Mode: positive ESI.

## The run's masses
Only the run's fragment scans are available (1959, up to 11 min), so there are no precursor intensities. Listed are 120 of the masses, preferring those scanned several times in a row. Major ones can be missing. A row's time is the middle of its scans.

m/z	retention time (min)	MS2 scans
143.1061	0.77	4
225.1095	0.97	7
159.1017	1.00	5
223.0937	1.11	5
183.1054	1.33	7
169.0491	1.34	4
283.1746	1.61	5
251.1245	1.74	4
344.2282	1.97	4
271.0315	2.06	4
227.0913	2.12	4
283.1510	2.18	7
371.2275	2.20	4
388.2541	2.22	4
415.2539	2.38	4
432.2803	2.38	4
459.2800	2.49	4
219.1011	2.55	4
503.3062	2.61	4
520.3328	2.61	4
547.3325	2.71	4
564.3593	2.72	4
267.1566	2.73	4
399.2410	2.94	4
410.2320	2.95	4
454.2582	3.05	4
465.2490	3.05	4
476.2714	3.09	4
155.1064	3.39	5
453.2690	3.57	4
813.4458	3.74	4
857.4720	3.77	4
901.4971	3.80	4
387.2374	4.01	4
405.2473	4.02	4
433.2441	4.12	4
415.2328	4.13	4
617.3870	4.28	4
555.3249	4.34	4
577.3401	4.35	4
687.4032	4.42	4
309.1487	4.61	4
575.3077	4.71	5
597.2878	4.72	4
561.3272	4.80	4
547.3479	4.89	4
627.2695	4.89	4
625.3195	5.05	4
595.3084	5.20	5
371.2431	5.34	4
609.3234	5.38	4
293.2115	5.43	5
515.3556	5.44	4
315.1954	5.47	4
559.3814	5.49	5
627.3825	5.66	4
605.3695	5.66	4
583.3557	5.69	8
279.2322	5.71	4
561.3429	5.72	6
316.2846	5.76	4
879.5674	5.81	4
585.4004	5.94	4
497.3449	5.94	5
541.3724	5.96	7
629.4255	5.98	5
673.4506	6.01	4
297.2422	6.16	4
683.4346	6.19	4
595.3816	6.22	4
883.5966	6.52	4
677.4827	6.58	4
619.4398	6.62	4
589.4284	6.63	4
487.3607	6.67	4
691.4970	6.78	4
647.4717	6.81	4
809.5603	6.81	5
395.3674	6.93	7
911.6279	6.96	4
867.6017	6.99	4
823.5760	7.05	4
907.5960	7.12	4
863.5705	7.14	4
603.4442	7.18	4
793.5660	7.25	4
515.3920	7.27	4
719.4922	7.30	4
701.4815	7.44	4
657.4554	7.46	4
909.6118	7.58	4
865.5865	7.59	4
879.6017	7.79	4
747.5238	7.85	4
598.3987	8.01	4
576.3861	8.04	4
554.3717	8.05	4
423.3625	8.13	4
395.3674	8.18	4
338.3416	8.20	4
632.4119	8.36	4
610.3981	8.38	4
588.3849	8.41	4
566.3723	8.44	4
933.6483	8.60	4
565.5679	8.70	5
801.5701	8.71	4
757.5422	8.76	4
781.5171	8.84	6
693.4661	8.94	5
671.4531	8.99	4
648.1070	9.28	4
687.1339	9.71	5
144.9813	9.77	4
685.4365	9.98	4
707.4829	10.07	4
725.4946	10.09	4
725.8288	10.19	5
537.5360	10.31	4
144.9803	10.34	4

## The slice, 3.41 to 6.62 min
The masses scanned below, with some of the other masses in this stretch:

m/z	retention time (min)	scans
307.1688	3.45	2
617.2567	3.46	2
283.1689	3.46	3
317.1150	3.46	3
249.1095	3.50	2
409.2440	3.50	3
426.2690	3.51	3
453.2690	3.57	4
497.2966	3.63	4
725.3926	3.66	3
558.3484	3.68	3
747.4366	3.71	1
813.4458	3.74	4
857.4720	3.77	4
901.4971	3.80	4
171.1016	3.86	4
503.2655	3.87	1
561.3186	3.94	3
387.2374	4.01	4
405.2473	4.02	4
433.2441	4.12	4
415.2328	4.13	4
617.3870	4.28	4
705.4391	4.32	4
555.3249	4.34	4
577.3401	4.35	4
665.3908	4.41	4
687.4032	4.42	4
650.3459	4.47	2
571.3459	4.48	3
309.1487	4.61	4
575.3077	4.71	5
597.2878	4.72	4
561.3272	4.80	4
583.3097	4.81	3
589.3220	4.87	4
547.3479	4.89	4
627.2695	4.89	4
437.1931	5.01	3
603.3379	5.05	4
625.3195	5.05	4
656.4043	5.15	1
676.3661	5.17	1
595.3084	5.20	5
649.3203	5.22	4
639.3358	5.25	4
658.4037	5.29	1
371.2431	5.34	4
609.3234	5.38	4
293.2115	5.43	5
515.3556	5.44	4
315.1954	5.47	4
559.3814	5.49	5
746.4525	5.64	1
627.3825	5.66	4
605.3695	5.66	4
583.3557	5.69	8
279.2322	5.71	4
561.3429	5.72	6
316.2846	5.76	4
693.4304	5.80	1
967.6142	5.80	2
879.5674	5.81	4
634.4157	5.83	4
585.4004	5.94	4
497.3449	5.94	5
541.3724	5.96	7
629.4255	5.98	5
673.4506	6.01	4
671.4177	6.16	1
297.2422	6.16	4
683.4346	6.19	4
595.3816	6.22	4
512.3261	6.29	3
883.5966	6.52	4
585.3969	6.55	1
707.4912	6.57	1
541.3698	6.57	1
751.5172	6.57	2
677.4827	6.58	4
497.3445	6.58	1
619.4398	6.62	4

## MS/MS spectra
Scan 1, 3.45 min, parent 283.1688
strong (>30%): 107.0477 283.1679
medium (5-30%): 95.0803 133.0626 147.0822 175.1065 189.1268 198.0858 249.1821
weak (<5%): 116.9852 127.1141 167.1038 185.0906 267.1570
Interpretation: Tentative composition C19H23O2+.

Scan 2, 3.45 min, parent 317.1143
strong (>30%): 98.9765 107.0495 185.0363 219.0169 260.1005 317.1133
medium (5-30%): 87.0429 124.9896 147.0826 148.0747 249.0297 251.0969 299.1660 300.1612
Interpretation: Composition C19H18NaO3+; not identified further. Another ion of the same compound would help confirm this. Some main peaks are unassigned, so the spectrum may be mixed.

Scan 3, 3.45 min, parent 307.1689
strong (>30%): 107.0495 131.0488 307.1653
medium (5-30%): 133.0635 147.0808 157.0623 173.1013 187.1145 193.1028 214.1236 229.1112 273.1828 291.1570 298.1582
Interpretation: Tentative composition C21H23O2+. May be an in-source fragment.

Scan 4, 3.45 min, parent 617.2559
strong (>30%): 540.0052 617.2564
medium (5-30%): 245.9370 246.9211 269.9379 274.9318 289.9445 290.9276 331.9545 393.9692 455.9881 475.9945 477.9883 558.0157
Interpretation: Tentative composition C30H42NaO12+. This scan alone may not settle the call.

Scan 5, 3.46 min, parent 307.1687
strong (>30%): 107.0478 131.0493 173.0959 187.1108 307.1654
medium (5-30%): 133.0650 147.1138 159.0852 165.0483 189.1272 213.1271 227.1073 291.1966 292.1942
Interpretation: Not annotated.

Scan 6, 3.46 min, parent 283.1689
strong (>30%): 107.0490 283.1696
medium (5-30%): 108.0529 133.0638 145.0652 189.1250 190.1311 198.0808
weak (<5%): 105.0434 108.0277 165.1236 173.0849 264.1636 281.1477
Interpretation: C19H23O2+; most likely C19H22O2 as [M+H]+. No structure assigned.
Assigned peaks:
  107.0490: C7H7O+
  133.0638: C9H9O+
  145.0652: C10H9O+
  283.1696: C19H23O2+ precursor

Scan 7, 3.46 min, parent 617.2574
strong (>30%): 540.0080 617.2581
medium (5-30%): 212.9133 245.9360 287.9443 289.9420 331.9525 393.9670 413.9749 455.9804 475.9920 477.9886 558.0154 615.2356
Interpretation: Tentative composition C30H42NaO12+. This scan alone may not settle the call.

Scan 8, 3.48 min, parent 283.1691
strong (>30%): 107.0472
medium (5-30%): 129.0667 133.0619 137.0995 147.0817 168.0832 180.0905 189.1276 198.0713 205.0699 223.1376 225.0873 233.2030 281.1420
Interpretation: Tentative composition C19H23O2+. Some main peaks are unassigned, so the spectrum may be mixed.

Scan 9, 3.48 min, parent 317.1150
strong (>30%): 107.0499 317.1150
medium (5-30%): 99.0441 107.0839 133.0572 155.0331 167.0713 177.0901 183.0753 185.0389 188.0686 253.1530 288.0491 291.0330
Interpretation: Composition C19H18NaO3+; not identified further. Another ion of the same compound would help confirm this.

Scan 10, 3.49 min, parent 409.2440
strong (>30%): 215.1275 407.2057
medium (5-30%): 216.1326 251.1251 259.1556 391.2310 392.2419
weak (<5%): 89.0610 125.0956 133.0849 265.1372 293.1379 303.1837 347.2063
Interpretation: Tentative composition C19H37O9+. This scan alone may not settle the call.
Assigned peaks:
  125.0956: C8H13O+
  133.0849: C6H13O3+
  215.1275: C11H19O4+
  391.2310: C19H35O8+ (loss of H2O)
Structure candidates for C19H36O9 [M+H]+, most likely first:
  0.24 C#CCOCCOCCOCCOCCOCCOCCOCCOCCO
  0.03 CC(=O)OCCOCCOCCOCCOCCOCCC(=O)OC(C)(C)C
  0.03 CCCC(=O)OCCOCCOCCOCCOCCOCCC(=O)OCC
  0.03 CCOC(=O)CCOCCOCCOCCOCCOCC(=O)OC(C)(C)C
  0.03 C=COCCOCCOCCOCCOCCOCCOCCC(=O)OCC
  0.64 not listed

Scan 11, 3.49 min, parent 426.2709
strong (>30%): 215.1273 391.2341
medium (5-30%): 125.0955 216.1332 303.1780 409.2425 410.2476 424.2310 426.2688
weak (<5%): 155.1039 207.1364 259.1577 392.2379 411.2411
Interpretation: C19H40NO9+; most likely C19H36O9 as [M+NH4]+. No structure assigned. This scan alone may not settle the call.
Assigned peaks:
  125.0955: C8H13O+
  215.1273: C11H19O4+
  409.2425: C19H37O9+ (loss of NH3)
  426.2688: C19H40NO9+ precursor
Structure candidates for C19H36O9 [M+NH4]+, most likely first:
  0.14 O=C(O)CCCCCCCC(=O)OCCOCCOCCOCCOCCO (in silico)
  0.86 not listed

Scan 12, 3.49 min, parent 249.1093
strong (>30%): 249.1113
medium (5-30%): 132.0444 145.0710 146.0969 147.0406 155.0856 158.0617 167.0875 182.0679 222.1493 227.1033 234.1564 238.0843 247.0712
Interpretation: Unknown.

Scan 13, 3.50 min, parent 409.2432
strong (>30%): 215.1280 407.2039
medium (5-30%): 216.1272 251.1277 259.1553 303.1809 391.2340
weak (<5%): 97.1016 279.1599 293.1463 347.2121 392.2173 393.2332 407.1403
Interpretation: Comes out with scan 11, and the two masses fit one molecule, C19H36O9, as [M+NH4]+ there and [M+H]+ here. [M+H]+ of C19H36O9; a weak lead is C#CCOCCOCCOCCOCCOCCOCCOCCOCCO or something close to it. This scan alone may not settle the call.
Assigned peaks:
  215.1280: C11H19O4+
  303.1809: C15H27O6+
Structure candidates for C19H36O9 [M+H]+, most likely first:
  0.35 C#CCOCCOCCOCCOCCOCCOCCOCCOCCO
  0.05 CC(C)=CC(=O)OCCOCCOCCOCCOCCOCCOCCO
  0.60 not listed

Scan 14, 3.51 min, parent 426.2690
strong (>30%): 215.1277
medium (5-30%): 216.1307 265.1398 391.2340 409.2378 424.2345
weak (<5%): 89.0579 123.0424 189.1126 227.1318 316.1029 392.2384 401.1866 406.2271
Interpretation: Comes out with scan 13, and together they fit one molecule, C19H36O9, as [M+H]+ there and [M+NH4]+ here. So this ion is probably C19H40NO9+.
Assigned peaks:
  215.1277: C11H19O4+
Structure candidates for C19H36O9 [M+NH4]+, most likely first:
  0.16 O=C(O)CCCCCCCC(=O)OCCOCCOCCOCCOCCO (in silico)
  0.84 not listed

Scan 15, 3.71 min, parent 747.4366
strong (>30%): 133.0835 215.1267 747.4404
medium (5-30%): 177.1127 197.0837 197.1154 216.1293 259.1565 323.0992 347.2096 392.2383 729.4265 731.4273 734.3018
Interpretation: Tentative composition C34H67O17+. Another ion of the same compound would help confirm this.

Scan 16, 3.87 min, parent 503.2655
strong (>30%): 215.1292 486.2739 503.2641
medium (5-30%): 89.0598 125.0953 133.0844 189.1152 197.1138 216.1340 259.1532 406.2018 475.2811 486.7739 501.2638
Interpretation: Fragments with one fitting formula: 89.0598 C4H9O2+.

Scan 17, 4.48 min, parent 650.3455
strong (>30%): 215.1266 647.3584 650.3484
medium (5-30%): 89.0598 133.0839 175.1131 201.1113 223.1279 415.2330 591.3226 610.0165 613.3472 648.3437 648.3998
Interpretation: Fragments with one fitting formula: 89.0598 C4H9O2+. Possible markers: 89.0598 (polyethylene glycol unit).

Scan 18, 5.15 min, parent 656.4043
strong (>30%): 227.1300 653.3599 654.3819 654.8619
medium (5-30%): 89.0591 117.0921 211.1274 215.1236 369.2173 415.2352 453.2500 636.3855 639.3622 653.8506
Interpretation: Fragments with one fitting formula: 89.0591 C4H9O2+. Possible markers: 89.0591 (polyethylene glycol unit).

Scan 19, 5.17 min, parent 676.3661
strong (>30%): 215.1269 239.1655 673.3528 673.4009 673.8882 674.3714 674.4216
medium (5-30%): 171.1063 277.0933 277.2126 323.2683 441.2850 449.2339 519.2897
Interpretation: No annotation.

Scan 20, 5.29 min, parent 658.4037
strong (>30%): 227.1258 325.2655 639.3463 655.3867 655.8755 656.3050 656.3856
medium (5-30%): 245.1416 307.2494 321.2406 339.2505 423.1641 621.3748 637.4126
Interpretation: No confident match or formula.

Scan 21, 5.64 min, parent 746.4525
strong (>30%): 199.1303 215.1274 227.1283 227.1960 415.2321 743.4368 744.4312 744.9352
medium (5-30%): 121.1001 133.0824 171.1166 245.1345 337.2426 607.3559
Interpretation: Fragments with one fitting formula: 171.1166 C13H15+.

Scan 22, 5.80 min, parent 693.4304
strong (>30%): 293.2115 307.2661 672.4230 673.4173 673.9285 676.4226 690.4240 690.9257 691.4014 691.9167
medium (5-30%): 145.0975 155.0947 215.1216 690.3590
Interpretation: No annotation.

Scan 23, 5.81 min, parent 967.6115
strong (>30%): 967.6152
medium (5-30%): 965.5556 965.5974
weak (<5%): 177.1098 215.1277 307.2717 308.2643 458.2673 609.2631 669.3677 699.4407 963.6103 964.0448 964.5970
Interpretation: Unknown.

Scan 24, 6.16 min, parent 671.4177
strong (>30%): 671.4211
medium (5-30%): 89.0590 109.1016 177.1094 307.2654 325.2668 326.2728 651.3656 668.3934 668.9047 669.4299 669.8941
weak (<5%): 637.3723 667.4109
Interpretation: Fragments with one fitting formula: 109.1016 C8H13+, 89.0590 C4H9O2+. Possible markers: 89.0590 (polyethylene glycol unit).

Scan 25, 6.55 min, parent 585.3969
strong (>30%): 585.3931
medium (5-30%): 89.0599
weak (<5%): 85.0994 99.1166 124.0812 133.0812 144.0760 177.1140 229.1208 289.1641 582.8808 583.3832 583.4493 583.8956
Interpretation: Fragments with one fitting formula: 144.0760 C5H10N3O2+, 99.1166 C7H15+, 89.0599 C4H9O2+. Possible markers: 89.0599 (polyethylene glycol unit).

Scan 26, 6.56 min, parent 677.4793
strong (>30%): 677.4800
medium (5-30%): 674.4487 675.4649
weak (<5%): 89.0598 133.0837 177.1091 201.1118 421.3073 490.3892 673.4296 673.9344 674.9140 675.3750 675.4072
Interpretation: Tentative composition C34H70NaO11+. Another ion of the same compound would help confirm this.

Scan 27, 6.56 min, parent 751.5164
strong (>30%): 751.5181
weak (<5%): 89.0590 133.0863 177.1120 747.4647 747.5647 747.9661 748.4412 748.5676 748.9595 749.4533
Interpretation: Composition C37H76NaO13+; not identified further. Another ion of the same compound would help confirm this.

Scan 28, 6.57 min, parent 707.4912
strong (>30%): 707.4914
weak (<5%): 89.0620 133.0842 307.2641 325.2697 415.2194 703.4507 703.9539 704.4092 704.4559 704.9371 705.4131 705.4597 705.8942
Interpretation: Tentative composition C35H72NaO12+. Another ion of the same compound would help confirm this.

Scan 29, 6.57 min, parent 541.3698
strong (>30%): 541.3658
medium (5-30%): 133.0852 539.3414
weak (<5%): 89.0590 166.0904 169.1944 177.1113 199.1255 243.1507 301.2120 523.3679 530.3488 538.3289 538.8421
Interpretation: Fragments with one fitting formula: 169.1944 C12H25+, 89.0590 C4H9O2+. Possible markers: 89.0590 (polyethylene glycol unit).

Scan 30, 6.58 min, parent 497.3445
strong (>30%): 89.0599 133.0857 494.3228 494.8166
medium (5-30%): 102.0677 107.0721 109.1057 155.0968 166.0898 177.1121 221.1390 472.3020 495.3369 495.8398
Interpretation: Fragments with one fitting formula: 133.0857 C6H13O3+, 89.0599 C4H9O2+. Possible markers: 133.0857 (polyethylene glycol unit), 89.0599 (polyethylene glycol unit).

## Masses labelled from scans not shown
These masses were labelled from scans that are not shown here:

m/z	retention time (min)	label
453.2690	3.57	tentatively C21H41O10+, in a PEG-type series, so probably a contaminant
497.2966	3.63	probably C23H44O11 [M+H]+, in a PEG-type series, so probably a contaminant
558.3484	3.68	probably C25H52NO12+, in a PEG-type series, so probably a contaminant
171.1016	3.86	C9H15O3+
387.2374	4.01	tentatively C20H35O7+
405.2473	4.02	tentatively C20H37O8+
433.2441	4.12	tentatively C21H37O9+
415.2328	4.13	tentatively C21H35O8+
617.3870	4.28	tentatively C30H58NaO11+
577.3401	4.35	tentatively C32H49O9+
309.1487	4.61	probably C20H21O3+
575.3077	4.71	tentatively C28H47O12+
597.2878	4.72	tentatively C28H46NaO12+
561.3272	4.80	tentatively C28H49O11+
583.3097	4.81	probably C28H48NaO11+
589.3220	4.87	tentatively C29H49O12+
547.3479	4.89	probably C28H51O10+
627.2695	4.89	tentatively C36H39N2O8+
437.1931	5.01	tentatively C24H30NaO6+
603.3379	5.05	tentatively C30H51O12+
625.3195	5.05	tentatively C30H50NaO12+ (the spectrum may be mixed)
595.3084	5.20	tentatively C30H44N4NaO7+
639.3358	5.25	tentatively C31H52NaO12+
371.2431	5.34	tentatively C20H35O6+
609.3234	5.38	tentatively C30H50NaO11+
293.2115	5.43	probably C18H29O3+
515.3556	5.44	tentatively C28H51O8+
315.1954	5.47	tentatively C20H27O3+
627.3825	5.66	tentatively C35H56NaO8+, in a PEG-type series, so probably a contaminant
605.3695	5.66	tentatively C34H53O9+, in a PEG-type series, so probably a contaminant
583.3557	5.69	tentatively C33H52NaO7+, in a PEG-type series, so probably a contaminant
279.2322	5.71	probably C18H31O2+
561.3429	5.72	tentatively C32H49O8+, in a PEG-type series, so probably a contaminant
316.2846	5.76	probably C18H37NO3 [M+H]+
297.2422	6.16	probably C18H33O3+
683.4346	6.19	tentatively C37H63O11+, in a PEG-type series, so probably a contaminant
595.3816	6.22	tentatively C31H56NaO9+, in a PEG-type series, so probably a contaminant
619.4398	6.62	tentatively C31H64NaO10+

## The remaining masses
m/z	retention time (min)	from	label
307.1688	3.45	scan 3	tentatively C21H23O2+
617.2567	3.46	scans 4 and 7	tentatively C30H42NaO12+
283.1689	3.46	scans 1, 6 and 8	probably C19H22O2 [M+H]+
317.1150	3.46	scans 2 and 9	probably C19H18NaO3+ (the spectrum may be mixed)
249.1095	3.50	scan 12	unassigned
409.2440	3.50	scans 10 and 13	tentatively C#CCOCCOCCOCCOCCOCCOCCOCCOCCO or an isomer, C19H36O9 [M+H]+, usually a lab contaminant
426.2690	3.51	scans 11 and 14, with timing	probably [M+NH4]+ of the molecule that gives 409.2440 (tentatively C#CCOCCOCCOCCOCCOCCOCCOCCOCCO or an isomer), usually a lab contaminant
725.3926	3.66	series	likely an ethoxylated polymer, in a series 44.026 Da apart in neutral mass
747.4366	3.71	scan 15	tentatively C34H67O17+
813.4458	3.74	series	likely an ethoxylated polymer, in a series 44.026 Da apart in neutral mass
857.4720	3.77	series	likely an ethoxylated polymer, in a series 44.026 Da apart in neutral mass
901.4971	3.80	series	likely an ethoxylated polymer, in a series 44.026 Da apart in neutral mass
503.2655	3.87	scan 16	unassigned
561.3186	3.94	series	likely an ethoxylated polymer, in a series 44.026 Da apart in neutral mass
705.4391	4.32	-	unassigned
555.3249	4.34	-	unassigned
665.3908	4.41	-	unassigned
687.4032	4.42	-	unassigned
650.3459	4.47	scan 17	unassigned
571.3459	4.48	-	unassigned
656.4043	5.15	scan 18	unassigned
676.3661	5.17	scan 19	unassigned
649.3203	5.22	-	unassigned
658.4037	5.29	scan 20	unassigned
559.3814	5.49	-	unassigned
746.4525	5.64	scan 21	unassigned
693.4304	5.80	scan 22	unassigned
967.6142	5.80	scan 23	unassigned
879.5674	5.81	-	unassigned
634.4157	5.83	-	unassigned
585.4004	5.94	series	likely an ethoxylated polymer, in a series 44.026 Da apart in neutral mass
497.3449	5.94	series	likely an ethoxylated polymer, in a series 44.026 Da apart in neutral mass
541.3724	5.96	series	likely an ethoxylated polymer, in a series 44.026 Da apart in neutral mass
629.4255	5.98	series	likely an ethoxylated polymer, in a series 44.026 Da apart in neutral mass
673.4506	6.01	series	likely an ethoxylated polymer, in a series 44.026 Da apart in neutral mass
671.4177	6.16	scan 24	unassigned
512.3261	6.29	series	likely an ethoxylated polymer, in a series 44.026 Da apart in neutral mass
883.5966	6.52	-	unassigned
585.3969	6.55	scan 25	unassigned
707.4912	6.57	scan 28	tentatively C35H72NaO12+
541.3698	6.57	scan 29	unassigned
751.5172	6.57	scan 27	probably C37H76NaO13+
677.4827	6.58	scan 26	tentatively C34H70NaO11+, in a PEG-type series, so probably a contaminant
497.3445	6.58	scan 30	unassigned

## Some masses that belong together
- At 3.50 min, 2 masses probably come from one molecule, tentatively C#CCOCCOCCOCCOCCOCCOCCOCCOCCO or an isomer (C19H36O9), usually a lab contaminant: 409.2440 [M+H]+ and 426.2690 [M+NH4]+.